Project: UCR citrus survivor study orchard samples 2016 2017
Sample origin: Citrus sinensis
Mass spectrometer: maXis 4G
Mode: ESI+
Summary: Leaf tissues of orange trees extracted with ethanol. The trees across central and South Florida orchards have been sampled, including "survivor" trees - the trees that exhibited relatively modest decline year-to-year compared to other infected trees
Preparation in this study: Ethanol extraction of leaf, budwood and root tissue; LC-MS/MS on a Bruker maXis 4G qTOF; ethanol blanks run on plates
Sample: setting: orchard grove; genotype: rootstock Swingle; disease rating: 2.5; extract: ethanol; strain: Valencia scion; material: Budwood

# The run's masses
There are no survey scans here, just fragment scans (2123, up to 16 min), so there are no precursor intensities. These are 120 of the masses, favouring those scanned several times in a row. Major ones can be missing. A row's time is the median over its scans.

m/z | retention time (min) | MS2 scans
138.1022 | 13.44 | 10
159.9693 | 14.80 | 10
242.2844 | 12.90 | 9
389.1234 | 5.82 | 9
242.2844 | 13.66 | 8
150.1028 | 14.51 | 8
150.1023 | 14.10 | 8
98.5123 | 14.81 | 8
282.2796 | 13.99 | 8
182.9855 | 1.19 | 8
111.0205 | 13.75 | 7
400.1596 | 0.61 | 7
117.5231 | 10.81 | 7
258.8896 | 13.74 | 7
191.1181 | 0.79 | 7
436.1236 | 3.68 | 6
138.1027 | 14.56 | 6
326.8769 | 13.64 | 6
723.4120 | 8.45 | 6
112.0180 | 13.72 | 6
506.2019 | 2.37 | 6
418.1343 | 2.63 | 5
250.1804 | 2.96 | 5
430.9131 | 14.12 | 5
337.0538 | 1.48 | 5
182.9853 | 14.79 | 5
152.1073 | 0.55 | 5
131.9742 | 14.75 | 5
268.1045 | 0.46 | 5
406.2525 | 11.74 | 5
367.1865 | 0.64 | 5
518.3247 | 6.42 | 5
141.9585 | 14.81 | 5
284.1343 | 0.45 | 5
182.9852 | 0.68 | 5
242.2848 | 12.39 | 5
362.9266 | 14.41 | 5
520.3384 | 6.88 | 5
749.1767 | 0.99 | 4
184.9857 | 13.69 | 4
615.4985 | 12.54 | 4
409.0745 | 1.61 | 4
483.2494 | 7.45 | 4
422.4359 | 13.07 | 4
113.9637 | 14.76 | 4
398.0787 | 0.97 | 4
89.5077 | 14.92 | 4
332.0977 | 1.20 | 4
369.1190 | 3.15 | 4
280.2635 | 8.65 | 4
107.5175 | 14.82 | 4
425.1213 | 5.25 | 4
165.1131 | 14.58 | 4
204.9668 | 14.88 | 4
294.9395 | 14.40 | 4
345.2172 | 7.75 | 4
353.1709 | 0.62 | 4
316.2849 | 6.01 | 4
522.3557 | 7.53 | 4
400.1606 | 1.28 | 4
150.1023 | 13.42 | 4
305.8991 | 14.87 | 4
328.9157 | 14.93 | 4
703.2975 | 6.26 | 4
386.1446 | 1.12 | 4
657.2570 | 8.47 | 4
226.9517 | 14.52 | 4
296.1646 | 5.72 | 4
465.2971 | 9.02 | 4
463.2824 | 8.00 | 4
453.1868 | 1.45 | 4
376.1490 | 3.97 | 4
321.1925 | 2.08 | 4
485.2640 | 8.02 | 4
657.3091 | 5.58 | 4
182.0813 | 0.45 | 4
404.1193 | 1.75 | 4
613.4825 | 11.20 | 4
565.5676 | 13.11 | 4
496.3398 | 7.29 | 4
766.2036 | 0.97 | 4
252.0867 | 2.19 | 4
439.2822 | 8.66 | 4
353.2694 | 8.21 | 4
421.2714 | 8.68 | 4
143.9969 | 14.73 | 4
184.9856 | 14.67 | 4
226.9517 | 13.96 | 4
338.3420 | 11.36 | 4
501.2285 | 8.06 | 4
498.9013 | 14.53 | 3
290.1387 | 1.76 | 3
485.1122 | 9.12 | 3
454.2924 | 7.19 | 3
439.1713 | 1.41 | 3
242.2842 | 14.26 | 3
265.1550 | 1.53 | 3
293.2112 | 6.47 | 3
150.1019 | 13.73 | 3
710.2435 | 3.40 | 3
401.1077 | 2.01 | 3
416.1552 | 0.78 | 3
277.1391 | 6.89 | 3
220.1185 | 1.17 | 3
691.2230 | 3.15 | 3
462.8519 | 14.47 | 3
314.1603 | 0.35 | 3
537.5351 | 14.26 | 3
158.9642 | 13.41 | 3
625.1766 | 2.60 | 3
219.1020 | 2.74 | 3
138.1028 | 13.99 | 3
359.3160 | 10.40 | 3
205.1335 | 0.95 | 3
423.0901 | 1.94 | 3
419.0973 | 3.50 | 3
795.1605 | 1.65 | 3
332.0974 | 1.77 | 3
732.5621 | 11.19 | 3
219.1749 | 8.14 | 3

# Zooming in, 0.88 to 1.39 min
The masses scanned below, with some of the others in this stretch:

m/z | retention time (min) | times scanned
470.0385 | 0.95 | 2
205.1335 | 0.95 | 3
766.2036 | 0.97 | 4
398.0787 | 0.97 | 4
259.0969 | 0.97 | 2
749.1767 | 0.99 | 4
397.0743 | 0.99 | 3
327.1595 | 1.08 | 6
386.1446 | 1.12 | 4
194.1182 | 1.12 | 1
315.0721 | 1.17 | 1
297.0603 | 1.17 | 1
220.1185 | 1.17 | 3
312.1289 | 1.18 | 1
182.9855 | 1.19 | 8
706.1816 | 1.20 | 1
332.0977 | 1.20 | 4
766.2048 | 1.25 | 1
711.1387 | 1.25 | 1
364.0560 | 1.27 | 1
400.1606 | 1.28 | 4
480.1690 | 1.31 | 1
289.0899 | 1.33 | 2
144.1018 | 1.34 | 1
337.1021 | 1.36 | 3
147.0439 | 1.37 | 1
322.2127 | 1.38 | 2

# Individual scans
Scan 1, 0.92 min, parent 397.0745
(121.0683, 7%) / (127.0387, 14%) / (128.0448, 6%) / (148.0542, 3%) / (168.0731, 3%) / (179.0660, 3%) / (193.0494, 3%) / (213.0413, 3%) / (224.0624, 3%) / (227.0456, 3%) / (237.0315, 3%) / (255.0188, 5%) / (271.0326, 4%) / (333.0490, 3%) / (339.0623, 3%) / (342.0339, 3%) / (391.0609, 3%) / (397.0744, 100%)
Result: Tentative composition C15H18NaO11+. This scan alone may not settle the call.

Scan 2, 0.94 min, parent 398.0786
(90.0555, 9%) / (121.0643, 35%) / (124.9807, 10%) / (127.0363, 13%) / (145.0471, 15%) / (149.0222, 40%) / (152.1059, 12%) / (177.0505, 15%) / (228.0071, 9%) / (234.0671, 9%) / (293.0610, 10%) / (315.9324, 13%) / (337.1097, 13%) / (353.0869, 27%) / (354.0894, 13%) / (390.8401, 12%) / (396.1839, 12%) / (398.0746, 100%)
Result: Small ions: 90.0555 C3H8NO2+. Candidate ion formulas, none certain: C16H17FN3O6S+ 0.10.

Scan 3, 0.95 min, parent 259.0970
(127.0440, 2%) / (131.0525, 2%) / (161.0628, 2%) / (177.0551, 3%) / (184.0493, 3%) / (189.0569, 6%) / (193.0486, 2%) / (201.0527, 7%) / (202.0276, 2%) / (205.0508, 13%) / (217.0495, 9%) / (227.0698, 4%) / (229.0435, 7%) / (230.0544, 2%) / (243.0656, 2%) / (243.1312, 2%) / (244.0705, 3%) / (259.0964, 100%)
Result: Ion formula C15H15O4+; adduct and structure open.

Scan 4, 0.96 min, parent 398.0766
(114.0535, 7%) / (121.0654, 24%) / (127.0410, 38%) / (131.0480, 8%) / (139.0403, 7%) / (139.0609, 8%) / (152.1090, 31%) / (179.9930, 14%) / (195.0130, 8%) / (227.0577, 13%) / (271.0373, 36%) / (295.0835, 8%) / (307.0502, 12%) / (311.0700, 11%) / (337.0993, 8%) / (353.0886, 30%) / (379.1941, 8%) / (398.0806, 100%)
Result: No annotation.

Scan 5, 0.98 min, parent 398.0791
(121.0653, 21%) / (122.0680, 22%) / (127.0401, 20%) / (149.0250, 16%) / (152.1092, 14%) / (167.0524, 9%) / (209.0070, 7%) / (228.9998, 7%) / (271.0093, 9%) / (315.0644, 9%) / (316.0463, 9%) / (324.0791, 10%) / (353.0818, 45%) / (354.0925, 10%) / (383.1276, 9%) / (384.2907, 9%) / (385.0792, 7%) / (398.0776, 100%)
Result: Neutral losses: CO2 to 354.0925, C2H2O3 to 324.0791.

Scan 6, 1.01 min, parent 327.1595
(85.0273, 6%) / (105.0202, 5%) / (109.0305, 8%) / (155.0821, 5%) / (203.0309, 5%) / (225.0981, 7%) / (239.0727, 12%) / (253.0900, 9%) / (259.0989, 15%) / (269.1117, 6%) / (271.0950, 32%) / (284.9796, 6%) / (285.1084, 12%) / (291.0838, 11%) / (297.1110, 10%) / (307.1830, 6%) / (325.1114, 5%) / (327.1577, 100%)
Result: Tentative composition C20H23O4+.

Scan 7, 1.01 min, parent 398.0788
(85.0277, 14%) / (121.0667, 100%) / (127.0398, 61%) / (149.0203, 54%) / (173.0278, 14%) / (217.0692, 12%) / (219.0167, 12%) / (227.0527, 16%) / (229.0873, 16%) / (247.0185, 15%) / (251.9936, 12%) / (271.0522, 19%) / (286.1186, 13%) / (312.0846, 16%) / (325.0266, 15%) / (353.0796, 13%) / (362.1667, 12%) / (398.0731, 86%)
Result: Candidate ion formulas, none certain: C17H15F3N3O3S+ 0.22.

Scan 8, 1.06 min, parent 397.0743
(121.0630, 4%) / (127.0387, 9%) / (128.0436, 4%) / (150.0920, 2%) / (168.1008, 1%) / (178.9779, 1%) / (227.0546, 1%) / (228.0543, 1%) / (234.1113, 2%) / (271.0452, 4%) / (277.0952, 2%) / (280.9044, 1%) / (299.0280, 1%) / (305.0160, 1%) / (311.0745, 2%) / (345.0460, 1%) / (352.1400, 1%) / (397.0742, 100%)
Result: C15H18NaO11+; most likely C15H18O11 as [M+Na]+. No structure assigned. Another ion of the same compound would help confirm this.
Annotated peaks:
- 121.0630 C6H10NaO+
- 127.0387 C6H7O3+
- 305.0160 C10H9O11+ (loss of C5H9Na)
- 311.0745 C12H16NaO8+ (loss of C3H2O3)
- 397.0742 C15H18NaO11+ precursor

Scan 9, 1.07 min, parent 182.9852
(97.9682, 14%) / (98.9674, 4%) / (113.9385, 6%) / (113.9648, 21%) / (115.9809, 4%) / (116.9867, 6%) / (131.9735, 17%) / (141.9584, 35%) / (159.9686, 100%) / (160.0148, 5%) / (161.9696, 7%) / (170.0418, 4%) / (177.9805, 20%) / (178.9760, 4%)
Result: Likely inorganic or metal-containing ion.

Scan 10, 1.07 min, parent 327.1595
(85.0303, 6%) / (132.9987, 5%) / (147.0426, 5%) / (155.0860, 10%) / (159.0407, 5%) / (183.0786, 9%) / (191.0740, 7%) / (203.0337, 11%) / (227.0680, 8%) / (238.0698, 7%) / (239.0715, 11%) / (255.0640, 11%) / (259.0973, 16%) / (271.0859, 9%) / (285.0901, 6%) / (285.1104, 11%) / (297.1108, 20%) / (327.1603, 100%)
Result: C20H23O4+; most likely C20H22O4 as [M+H]+. No structure assigned.

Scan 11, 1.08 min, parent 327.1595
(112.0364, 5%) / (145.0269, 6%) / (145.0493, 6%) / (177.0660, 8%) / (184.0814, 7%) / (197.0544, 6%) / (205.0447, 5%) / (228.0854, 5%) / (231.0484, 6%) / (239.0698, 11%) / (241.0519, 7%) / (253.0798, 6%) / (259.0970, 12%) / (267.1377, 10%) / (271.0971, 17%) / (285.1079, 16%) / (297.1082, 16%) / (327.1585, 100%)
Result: C20H23O4+; most likely C20H22O4 as [M+H]+. No structure assigned.

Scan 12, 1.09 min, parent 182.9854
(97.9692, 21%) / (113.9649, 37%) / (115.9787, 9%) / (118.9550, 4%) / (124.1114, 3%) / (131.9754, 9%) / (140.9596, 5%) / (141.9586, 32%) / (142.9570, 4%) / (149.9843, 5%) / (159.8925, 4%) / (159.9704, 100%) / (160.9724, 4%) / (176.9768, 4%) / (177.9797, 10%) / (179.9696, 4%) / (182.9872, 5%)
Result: Likely inorganic or metal-containing ion.

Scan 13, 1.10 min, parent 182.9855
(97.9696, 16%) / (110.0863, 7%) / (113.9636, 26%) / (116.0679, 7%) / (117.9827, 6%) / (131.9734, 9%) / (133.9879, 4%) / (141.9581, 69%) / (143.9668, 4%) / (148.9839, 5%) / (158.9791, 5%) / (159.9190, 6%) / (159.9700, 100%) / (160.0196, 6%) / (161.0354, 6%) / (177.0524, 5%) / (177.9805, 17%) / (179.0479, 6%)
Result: Likely inorganic or metal-containing ion.

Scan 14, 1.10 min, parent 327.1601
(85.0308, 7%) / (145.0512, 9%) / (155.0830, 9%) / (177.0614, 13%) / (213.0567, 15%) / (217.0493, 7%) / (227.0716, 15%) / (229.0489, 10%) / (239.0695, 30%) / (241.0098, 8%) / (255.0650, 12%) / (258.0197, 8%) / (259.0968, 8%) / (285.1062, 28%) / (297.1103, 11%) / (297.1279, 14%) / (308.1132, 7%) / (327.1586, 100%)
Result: Tentative composition C20H23O4+.

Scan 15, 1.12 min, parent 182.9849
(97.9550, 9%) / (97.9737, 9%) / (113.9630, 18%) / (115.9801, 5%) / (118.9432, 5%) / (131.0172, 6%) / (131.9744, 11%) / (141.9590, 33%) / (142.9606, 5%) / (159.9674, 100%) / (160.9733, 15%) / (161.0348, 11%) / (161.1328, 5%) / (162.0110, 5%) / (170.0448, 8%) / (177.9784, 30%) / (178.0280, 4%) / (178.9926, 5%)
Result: Likely inorganic or metal-containing ion.

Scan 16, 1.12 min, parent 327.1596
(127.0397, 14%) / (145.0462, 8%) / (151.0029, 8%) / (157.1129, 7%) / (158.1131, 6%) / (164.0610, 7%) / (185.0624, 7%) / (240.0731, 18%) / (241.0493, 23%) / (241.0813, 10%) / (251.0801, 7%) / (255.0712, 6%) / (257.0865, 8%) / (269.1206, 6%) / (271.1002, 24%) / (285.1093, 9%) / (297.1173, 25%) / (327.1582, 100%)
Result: C20H23O4+; most likely C20H22O4 as [M+H]+. No structure assigned.

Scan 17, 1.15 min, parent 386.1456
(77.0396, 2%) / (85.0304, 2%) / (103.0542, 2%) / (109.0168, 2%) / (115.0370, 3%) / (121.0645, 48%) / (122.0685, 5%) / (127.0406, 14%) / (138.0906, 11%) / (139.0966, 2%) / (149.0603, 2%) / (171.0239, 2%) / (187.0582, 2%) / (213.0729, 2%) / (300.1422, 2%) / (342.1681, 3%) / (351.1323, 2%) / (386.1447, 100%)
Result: C17H24NO9+; most likely C17H23NO9 as [M+H]+. No structure assigned.
Ranked candidates for C17H23NO9 [M+H]+:
- NCCc1ccc(OC2OC(COC(=O)CC(=O)O)C(O)C(O)C2O)cc1 (in silico): 20%
- not listed: 80%
Annotated peaks:
- 77.0396 C6H5+
- 103.0542 C8H7+
- 121.0645 C8H9O+
- 127.0406 C6H7O3+
- 138.0906 C8H12NO+
- 149.0603 C9H9O2+
- 386.1447 C17H24NO9+ precursor

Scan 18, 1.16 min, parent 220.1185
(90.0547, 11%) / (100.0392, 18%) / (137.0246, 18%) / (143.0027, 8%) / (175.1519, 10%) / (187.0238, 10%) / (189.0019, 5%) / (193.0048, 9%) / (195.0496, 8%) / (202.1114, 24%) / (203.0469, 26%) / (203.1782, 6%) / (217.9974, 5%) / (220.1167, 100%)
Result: Ion formula C9H18NO5+; adduct and structure open. This scan alone may not settle the call.

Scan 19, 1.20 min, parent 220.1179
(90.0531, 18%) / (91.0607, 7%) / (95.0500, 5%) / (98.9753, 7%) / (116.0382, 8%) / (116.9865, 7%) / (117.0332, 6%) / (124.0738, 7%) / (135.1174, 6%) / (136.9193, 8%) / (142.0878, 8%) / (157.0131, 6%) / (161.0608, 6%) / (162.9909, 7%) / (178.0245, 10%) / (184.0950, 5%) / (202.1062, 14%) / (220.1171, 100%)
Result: C9H18NO5+; most likely C9H17NO5 as [M+H]+. No structure assigned.

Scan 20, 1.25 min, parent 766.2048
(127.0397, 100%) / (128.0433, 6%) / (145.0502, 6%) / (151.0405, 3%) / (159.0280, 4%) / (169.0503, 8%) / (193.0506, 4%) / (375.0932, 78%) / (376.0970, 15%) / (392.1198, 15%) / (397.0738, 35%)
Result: Tentative composition C30H40NO22+. Another ion of the same compound would help confirm this.
Annotated peaks:
- 127.0397 C6H7O3+
- 145.0502 C6H9O4+
- 159.0280 C6H7O5+
- 169.0503 C8H9O4+
- 193.0506 C10H9O4+
- 375.0932 C15H19O11+
- 392.1198 C15H22NO11+

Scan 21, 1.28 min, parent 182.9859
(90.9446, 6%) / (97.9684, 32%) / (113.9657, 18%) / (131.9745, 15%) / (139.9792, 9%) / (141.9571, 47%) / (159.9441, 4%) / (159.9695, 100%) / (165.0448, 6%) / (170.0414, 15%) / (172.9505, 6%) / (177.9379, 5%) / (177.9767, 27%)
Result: Likely inorganic or metal-containing ion.

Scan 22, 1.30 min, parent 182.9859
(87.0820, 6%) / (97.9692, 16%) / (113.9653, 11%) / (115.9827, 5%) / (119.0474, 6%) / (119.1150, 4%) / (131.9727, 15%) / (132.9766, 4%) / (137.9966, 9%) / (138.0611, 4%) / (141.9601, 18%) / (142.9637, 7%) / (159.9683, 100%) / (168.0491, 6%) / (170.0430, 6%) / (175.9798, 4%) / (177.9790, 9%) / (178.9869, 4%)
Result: Likely inorganic or metal-containing ion.

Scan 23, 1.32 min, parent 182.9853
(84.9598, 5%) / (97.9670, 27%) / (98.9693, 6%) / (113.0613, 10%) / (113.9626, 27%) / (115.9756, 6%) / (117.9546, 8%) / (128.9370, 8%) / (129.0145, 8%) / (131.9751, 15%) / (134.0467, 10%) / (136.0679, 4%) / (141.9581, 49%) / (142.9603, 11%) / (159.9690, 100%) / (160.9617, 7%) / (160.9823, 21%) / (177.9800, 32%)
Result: Likely inorganic or metal-containing ion.

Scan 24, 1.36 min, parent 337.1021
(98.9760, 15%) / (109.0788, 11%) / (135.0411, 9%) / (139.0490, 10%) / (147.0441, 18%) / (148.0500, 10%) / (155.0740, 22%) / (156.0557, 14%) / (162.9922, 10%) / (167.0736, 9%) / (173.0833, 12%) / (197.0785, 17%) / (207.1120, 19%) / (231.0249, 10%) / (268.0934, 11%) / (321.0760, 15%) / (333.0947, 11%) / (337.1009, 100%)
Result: Unknown.

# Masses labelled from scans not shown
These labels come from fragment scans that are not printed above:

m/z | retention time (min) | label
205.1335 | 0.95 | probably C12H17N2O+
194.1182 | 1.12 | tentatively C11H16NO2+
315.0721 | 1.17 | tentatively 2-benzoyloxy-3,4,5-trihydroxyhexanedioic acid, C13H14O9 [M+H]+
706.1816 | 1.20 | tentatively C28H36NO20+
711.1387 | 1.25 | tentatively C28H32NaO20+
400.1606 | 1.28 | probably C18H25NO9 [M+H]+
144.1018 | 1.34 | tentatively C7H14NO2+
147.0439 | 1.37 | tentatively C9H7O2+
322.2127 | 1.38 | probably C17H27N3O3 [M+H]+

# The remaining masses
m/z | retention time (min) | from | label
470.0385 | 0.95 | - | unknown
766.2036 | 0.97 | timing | probably [2M+NH4]+ of the molecule that gives 397.0743 (C15H18O11)
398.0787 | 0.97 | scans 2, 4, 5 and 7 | unknown
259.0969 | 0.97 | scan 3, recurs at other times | probably C15H15O4+ (perhaps background, or a peak's tail)
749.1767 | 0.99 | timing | probably [2M+H]+ of the molecule that gives 397.0743 (C15H18O11)
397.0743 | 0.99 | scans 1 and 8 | probably C15H18O11 [M+Na]+
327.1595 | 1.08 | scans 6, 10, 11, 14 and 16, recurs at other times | probably C20H22O4 [M+H]+ (perhaps background, or a peak's tail)
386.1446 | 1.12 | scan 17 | probably C17H23NO9 [M+H]+
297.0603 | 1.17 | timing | probably [M+H-H2O]+ of the molecule that gives 315.0721 (C13H14O9)
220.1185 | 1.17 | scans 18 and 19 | probably C9H17NO5 [M+H]+
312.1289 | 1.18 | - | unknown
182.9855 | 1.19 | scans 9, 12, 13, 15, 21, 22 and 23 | probably an inorganic or metal-containing ion
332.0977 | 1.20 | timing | probably [M+NH4]+ of the molecule that gives 315.0721 (C13H14O9)
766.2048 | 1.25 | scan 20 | tentatively C30H40NO22+
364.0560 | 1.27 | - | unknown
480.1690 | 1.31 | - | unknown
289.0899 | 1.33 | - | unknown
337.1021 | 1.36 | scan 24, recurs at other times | unknown (perhaps background, or a peak's tail)

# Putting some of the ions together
- At 0.99 min, 3 masses probably come from one molecule, C15H18O11: 397.0743 [M+Na]+, 749.1767 [2M+H]+ and 766.2036 [2M+NH4]+.
- At 1.17 min, 3 masses probably come from one molecule, tentatively 2-benzoyloxy-3,4,5-trihydroxyhexanedioic acid (C13H14O9): 315.0721 [M+H]+, 332.0977 [M+NH4]+ and 297.0603 [M+H-H2O]+.